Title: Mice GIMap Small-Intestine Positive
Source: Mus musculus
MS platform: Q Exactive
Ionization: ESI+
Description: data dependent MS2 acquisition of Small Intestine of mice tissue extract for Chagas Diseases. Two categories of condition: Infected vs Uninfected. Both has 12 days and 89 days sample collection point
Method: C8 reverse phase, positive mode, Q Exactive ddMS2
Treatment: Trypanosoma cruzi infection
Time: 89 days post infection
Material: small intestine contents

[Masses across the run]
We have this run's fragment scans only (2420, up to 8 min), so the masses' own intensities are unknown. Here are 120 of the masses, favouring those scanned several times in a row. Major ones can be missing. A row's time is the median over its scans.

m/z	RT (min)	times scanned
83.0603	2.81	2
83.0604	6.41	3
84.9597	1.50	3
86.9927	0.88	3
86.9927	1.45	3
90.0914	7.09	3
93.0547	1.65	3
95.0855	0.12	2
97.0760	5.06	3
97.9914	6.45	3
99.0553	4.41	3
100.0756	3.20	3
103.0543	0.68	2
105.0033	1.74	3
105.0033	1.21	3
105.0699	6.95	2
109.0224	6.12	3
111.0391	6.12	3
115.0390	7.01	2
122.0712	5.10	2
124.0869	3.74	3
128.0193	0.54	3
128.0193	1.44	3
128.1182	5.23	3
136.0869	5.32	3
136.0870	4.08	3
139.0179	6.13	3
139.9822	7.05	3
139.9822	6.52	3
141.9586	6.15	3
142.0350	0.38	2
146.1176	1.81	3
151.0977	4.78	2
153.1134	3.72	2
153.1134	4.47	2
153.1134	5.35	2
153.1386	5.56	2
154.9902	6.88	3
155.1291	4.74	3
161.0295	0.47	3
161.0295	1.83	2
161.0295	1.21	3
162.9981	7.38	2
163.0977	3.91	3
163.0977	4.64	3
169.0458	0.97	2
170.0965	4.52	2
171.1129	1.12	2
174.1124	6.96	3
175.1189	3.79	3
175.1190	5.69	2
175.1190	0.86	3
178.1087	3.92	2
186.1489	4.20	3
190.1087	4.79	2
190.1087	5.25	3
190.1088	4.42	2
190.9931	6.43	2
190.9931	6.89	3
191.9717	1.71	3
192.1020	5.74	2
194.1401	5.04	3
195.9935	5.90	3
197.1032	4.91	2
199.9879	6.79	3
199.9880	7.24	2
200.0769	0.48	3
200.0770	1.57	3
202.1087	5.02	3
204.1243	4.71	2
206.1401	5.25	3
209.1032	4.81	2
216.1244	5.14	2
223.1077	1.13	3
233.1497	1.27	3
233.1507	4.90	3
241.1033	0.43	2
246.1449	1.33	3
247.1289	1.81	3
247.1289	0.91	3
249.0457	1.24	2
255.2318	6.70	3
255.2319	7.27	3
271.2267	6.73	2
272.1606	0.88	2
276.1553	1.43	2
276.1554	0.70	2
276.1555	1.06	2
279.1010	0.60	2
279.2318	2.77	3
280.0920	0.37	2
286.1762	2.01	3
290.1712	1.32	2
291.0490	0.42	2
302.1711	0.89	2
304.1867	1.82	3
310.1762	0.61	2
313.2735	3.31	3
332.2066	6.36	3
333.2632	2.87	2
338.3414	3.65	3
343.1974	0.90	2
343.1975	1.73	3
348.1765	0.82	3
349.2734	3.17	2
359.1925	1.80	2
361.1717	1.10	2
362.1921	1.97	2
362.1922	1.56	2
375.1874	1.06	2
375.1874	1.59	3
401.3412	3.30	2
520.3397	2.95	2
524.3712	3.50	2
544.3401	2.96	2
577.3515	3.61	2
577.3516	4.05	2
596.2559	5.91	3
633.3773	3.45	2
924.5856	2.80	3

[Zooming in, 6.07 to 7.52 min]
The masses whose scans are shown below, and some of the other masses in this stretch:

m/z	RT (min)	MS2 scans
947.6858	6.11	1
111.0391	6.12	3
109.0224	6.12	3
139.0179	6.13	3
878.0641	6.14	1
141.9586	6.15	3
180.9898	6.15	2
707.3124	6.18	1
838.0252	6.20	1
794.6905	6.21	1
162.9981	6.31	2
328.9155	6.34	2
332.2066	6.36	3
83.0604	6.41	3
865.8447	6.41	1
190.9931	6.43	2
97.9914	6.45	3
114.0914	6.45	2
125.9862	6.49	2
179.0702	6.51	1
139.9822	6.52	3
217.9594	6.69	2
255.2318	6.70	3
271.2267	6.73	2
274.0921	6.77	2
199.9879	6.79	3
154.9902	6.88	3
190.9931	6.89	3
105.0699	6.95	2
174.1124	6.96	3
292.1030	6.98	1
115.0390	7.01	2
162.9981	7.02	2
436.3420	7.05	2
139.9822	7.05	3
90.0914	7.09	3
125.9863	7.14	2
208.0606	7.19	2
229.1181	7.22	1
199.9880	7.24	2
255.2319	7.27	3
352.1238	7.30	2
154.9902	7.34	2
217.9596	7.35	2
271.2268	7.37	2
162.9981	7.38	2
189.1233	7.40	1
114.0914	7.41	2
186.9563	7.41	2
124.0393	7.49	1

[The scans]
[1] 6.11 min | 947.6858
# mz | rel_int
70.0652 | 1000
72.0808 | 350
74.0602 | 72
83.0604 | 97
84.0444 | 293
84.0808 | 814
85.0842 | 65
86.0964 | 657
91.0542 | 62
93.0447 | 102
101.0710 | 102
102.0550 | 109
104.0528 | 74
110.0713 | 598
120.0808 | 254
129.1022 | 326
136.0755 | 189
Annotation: Small ions: 110.0713 C5H8N3+, 86.0964 C5H12N+, 84.0808 C5H10N+, 72.0808 C4H10N+, 70.0652 C4H8N+.

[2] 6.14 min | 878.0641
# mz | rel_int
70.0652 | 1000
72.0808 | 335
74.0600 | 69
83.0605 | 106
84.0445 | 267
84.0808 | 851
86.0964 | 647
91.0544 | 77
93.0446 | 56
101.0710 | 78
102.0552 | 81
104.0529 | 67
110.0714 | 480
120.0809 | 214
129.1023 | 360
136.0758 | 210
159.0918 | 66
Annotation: Small ions: 129.1023 C6H13N2O+, 110.0714 C5H8N3+, 86.0964 C5H12N+, 84.0808 C5H10N+, 70.0652 C4H8N+.

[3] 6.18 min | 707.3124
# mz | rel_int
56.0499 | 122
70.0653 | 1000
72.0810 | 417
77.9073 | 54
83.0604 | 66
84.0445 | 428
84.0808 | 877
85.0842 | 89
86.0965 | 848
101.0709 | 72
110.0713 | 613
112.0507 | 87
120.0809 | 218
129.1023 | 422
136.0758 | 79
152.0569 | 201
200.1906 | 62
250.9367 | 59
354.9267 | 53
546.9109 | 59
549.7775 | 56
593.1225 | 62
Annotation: Small ions: 110.0713 C5H8N3+, 86.0965 C5H12N+, 84.0808 C5H10N+, 84.0445 C4H6NO+, 70.0653 C4H8N+.

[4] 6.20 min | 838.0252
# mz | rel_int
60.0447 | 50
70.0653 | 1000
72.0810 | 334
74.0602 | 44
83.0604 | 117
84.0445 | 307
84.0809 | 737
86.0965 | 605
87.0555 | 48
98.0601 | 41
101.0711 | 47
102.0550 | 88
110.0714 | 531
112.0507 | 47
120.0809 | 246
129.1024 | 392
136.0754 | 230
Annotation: Small ions: 129.1024 C6H13N2O+, 110.0714 C5H8N3+, 86.0965 C5H12N+, 84.0809 C5H10N+, 70.0653 C4H8N+.

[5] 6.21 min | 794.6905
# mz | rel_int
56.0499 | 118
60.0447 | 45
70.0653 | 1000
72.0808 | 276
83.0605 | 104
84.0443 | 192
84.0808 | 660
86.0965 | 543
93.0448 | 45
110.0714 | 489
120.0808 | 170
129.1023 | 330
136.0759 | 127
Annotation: Small ions: 129.1023 C6H13N2O+, 110.0714 C5H8N3+, 86.0965 C5H12N+, 84.0808 C5H10N+, 70.0653 C4H8N+.

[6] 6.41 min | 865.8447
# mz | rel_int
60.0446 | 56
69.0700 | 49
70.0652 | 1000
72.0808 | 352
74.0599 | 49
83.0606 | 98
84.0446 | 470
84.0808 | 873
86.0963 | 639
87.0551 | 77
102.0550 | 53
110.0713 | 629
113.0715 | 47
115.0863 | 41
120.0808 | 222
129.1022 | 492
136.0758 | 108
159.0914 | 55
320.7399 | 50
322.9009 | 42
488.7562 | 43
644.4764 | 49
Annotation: Small ions: 129.1022 C6H13N2O+, 110.0713 C5H8N3+, 86.0963 C5H12N+, 84.0808 C5H10N+, 70.0652 C4H8N+.

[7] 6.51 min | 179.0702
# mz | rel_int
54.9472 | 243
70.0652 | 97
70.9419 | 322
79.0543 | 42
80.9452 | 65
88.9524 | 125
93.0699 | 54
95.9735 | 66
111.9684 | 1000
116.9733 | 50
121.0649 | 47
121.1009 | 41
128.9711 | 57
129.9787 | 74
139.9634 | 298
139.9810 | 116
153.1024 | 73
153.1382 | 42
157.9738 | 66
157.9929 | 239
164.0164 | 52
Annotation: Peaks explained: 121.0649 C8H9O+, 93.0699 C7H9+, 79.0543 C6H7+. Tentative composition C10H11O3+. Some main peaks are unassigned, so the spectrum may be mixed.

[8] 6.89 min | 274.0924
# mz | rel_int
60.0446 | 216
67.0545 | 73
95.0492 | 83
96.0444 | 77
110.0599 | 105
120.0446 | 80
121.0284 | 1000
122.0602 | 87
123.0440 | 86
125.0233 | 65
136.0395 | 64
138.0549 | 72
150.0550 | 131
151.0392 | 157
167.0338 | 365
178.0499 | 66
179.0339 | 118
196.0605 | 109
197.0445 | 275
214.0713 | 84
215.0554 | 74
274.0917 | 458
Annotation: Peaks explained: 167.0338 C8H7O4+, 121.0284 C7H5O2+. C11H16NO7+; most likely C11H19NO9 as [M+H-2H2O]+. No structure assigned. (p = 0.93) Class: Organooxygen compounds.

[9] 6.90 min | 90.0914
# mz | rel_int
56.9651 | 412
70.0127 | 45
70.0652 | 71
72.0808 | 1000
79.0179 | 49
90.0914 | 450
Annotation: C4H12NO+; most likely C4H11NO as [M+H]+. No structure assigned. (p = 1.00). Class: Organonitrogen compounds.
Ranked candidates for C4H11NO [M+H]+: Dimethylethanolamine, CN(C)CCO (0.50) | not listed (0.50)

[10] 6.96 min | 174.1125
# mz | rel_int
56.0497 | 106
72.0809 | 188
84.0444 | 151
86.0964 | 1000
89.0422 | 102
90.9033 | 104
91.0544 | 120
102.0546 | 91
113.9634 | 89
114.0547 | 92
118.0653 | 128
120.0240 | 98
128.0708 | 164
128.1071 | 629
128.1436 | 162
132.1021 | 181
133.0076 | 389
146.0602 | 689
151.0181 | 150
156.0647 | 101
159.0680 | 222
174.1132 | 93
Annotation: Assigned product ions: 132.1021 C6H14NO2+, 128.1071 C7H14NO+, 86.0964 C5H12N+, 72.0809 C4H10N+. C8H16NO3+; most likely C8H15NO3 as [M+H]+. No structure assigned. (p = 0.96). Class: Carboxylic acids and derivatives.
Ranked candidates for C8H15NO3 [M+H]+: N-acetyl-l-leucine, CC(=O)NC(CC(C)C)C(=O)O (0.42) | N-Acetyl-allo-isoleucine, CCC(C)C(NC(C)=O)C(=O)O (0.25) | N-acetyl-d-norleucine, CCCCC(NC(C)=O)C(=O)O (0.05) | not listed (0.28)

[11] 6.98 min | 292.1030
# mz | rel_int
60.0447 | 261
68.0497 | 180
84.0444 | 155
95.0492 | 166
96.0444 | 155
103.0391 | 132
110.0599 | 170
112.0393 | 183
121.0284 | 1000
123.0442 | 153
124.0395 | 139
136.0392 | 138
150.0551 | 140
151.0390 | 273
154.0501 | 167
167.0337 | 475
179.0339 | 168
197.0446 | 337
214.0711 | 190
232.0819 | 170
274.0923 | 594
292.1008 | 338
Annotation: Ion formula C11H18NO8+; adduct and structure open. (p = 1.00) Class: Organooxygen compounds.

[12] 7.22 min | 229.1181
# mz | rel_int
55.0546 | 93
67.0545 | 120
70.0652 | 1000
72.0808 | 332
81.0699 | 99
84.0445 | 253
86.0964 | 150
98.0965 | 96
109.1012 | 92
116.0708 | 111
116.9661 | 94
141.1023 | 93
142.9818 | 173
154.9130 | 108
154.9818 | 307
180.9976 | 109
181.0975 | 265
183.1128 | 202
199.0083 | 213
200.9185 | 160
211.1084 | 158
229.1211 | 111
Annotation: Peaks explained: 181.0975 C9H13N2O2+, 84.0445 C4H6NO+, 72.0808 C4H10N+, 70.0652 C4H8N+. Ion formula C10H17N2O4+; adduct and structure open. (p = 0.98)

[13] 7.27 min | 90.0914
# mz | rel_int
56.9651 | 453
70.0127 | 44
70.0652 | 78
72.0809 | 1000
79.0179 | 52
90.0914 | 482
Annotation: C4H12NO+; most likely C4H11NO as [M+H]+. No structure assigned. (p = 1.00). Class: Organonitrogen compounds.
Ranked candidates for C4H11NO [M+H]+: Dimethylethanolamine, CN(C)CCO (0.50) | not listed (0.50)

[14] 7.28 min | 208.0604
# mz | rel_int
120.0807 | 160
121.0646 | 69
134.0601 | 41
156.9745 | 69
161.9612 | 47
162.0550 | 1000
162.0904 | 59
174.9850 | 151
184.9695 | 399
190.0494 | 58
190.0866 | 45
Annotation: Fragments: 162.0550 C9H8NO2+, 121.0646 C8H9O+, 120.0807 C8H10N+. C10H10NO4+; most likely C10H9NO4 as [M+H]+. No structure assigned. (p = 0.97).
Ranked candidates for C10H9NO4 [M+H]+: 2-(6-hydroxy-2-oxo-1,3-dihydroindol-3-yl)acetic acid, O=C(O)CC1C(=O)Nc2cc(O)ccc21 (0.15) | 2-(5-hydroxy-2-oxo-1,3-dihydroindol-3-yl)acetic acid, O=C(O)CC1C(=O)Nc2ccc(O)cc21 (in silico) (0.07) | 2-(7-hydroxy-2-oxo-1,3-dihydroindol-3-yl)acetic acid, O=C(O)CC1C(=O)Nc2c(O)cccc21 (0.04) | not listed (0.74)

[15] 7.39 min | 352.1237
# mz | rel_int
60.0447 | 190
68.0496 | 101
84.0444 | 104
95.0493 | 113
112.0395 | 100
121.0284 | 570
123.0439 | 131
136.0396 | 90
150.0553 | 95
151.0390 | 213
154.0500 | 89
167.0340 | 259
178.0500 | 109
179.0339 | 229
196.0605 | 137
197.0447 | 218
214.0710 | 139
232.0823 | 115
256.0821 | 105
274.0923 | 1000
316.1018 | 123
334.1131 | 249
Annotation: Assigned ions: 334.1131 C13H20NO9+, 274.0923 C11H16NO7+, 179.0339 C9H7O4+, 167.0340 C8H7O4+, 151.0390 C8H7O3+, 121.0284 C7H5O2+. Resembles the [M+H]+ spectrum of Aceneuramic acid (CC(=O)NC(C(O)CC(=O)C(=O)O)C(O)C(O)C(O)CO, m/z 310.1133); the precursor differs by +C2H2O. 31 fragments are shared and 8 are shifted. Likely C13H21NO10, observed as [M+H]+. Likely change: an acetyl group added.

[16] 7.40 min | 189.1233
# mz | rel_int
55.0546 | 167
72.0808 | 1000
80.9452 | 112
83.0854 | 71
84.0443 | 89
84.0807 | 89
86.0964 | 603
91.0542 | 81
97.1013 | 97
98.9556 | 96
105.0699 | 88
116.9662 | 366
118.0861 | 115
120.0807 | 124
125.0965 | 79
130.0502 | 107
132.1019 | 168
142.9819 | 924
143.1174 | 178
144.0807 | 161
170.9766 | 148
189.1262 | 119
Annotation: Fragments: 143.1174 C7H15N2O+, 86.0964 C5H12N+, 72.0808 C4H10N+. C8H17N2O3+; most likely C8H16N2O3 as [M+H]+. No structure assigned. (p = 0.93)

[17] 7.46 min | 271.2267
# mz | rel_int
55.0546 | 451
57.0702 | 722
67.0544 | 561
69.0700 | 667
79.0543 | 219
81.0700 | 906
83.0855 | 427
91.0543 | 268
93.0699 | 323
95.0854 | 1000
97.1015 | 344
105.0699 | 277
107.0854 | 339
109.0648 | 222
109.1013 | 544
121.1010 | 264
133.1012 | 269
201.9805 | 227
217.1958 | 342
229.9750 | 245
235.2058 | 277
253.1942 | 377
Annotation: Fragments: 95.0854 C7H11+, 81.0700 C6H9+, 69.0700 C5H9+, 57.0702 C4H9+. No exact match. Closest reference: 8-hydroxy-8-(3-octyloxiran-2-yl)octanoic acid, CCCCCCCCC1OC1C(O)CCCCCCC(=O)O ([M+H]+ 315.2530), shifted by -44.0262 (-C2H4O). 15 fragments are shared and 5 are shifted. Formula C16H30O3, [M+H]+. The formula is firmer than the structure.

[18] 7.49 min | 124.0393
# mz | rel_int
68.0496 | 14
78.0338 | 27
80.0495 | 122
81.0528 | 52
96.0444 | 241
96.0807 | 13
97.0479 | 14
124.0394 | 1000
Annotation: Formula C6H5NO2, ion [M+H]+. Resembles nicotinic acid (O=C(O)c1cccnc1) but not peak for peak; possibly an isomer. The spectrum does not separate it from Isonicotinic acid (O=C(O)c1ccncc1). (Pyridines and derivatives)

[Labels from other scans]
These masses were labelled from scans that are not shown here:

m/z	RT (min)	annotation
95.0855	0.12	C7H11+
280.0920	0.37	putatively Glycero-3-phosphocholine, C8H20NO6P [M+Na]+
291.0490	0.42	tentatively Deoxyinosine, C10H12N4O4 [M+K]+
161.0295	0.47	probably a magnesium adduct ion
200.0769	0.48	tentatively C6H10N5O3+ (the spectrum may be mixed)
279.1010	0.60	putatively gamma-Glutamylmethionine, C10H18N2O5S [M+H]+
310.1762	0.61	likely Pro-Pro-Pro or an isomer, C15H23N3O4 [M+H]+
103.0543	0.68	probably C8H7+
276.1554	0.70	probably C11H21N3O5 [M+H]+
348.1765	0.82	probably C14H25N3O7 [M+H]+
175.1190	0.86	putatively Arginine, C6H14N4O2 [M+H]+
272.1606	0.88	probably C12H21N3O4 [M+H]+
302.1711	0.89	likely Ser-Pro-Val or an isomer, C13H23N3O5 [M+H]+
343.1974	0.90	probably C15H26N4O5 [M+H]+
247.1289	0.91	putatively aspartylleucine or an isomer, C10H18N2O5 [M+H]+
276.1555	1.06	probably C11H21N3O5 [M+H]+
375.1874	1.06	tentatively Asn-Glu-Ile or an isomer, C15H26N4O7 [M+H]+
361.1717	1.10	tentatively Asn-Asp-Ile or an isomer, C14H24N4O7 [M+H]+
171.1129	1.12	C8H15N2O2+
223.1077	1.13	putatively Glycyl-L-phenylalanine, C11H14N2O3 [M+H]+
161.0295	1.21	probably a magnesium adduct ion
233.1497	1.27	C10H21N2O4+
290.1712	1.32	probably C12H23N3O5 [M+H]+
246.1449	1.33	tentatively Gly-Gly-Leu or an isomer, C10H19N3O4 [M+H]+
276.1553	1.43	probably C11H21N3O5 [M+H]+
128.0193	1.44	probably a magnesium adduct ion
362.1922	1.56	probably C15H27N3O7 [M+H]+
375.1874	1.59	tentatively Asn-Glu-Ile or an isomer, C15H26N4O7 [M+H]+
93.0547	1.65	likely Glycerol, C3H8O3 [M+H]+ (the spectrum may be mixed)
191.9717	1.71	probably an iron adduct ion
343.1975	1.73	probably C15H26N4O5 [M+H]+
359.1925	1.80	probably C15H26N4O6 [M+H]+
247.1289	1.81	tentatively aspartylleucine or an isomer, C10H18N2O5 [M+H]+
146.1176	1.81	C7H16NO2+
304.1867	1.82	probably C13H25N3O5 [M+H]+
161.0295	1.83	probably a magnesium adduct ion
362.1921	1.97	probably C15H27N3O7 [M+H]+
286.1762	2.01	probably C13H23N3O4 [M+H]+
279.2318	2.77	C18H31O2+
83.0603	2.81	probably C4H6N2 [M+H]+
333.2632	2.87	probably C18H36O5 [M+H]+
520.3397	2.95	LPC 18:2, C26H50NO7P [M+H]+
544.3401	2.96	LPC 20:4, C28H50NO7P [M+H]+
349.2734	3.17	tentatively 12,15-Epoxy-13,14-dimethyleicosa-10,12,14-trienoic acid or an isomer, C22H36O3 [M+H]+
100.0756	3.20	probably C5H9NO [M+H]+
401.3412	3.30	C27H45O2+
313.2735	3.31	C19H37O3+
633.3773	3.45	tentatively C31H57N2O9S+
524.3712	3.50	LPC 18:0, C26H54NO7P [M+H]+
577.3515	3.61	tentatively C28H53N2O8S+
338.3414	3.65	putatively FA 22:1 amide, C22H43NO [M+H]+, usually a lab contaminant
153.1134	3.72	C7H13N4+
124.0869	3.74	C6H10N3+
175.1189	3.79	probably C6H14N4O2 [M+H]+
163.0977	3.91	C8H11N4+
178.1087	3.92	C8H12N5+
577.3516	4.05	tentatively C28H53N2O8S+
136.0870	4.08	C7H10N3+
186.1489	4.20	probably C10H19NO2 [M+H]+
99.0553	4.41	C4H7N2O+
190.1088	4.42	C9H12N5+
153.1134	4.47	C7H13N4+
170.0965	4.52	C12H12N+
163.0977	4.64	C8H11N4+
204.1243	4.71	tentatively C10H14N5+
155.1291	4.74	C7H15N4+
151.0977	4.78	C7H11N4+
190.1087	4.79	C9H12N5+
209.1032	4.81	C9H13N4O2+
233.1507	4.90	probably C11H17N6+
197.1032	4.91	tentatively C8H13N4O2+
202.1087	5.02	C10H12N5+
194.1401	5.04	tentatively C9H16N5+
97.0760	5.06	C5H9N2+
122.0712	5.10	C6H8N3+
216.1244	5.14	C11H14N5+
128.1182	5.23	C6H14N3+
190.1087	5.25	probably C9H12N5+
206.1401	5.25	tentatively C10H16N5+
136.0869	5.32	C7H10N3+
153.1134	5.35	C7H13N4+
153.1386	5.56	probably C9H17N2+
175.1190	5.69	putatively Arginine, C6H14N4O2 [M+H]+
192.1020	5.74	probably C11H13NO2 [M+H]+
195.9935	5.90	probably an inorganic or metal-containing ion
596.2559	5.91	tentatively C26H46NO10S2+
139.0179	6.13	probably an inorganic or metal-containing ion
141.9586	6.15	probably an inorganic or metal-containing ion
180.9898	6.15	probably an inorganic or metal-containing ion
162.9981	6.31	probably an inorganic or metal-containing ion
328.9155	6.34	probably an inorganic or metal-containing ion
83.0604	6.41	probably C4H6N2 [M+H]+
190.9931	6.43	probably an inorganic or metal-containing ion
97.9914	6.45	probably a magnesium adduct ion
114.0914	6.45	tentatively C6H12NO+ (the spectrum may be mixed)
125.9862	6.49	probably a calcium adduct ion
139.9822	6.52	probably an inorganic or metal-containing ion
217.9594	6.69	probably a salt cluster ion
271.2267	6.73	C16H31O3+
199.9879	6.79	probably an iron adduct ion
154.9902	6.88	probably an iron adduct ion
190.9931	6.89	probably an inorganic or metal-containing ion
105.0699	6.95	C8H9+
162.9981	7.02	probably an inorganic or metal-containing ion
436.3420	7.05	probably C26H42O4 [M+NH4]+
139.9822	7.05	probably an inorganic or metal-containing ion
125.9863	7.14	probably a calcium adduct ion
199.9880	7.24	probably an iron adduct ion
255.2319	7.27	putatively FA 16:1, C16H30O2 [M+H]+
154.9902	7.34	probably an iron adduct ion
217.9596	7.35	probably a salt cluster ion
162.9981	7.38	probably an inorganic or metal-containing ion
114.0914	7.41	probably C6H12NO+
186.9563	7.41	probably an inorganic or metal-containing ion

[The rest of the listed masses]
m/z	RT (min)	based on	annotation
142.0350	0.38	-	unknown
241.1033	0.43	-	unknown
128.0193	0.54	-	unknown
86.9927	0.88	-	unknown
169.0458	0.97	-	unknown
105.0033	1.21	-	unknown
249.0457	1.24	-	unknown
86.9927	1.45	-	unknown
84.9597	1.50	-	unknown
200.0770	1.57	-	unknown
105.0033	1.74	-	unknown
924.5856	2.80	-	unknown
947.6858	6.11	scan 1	unknown
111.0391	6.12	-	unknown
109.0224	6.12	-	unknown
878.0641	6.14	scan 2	unknown
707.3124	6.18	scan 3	unknown
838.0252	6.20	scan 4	unknown
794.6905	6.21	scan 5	unknown
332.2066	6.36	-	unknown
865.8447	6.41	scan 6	unknown
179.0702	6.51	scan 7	tentatively C10H11O3+ (the spectrum may be mixed)
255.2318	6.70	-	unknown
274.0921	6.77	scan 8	probably C11H19NO9 [M+H-2H2O]+
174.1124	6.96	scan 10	probably C8H15NO3 [M+H]+
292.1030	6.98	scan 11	C11H18NO8+
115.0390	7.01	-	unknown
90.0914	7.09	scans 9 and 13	probably C4H11NO [M+H]+
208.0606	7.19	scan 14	probably C10H9NO4 [M+H]+
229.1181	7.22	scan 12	C10H17N2O4+
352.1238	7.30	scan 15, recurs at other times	probably C13H21NO10 [M+H]+ (perhaps background, or a peak's tail)
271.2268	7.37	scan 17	probably C16H30O3 [M+H]+
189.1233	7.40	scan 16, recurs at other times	probably C8H16N2O3 [M+H]+ (perhaps background, or a peak's tail)
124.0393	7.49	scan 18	tentatively nicotinic acid or an isomer, C6H5NO2 [M+H]+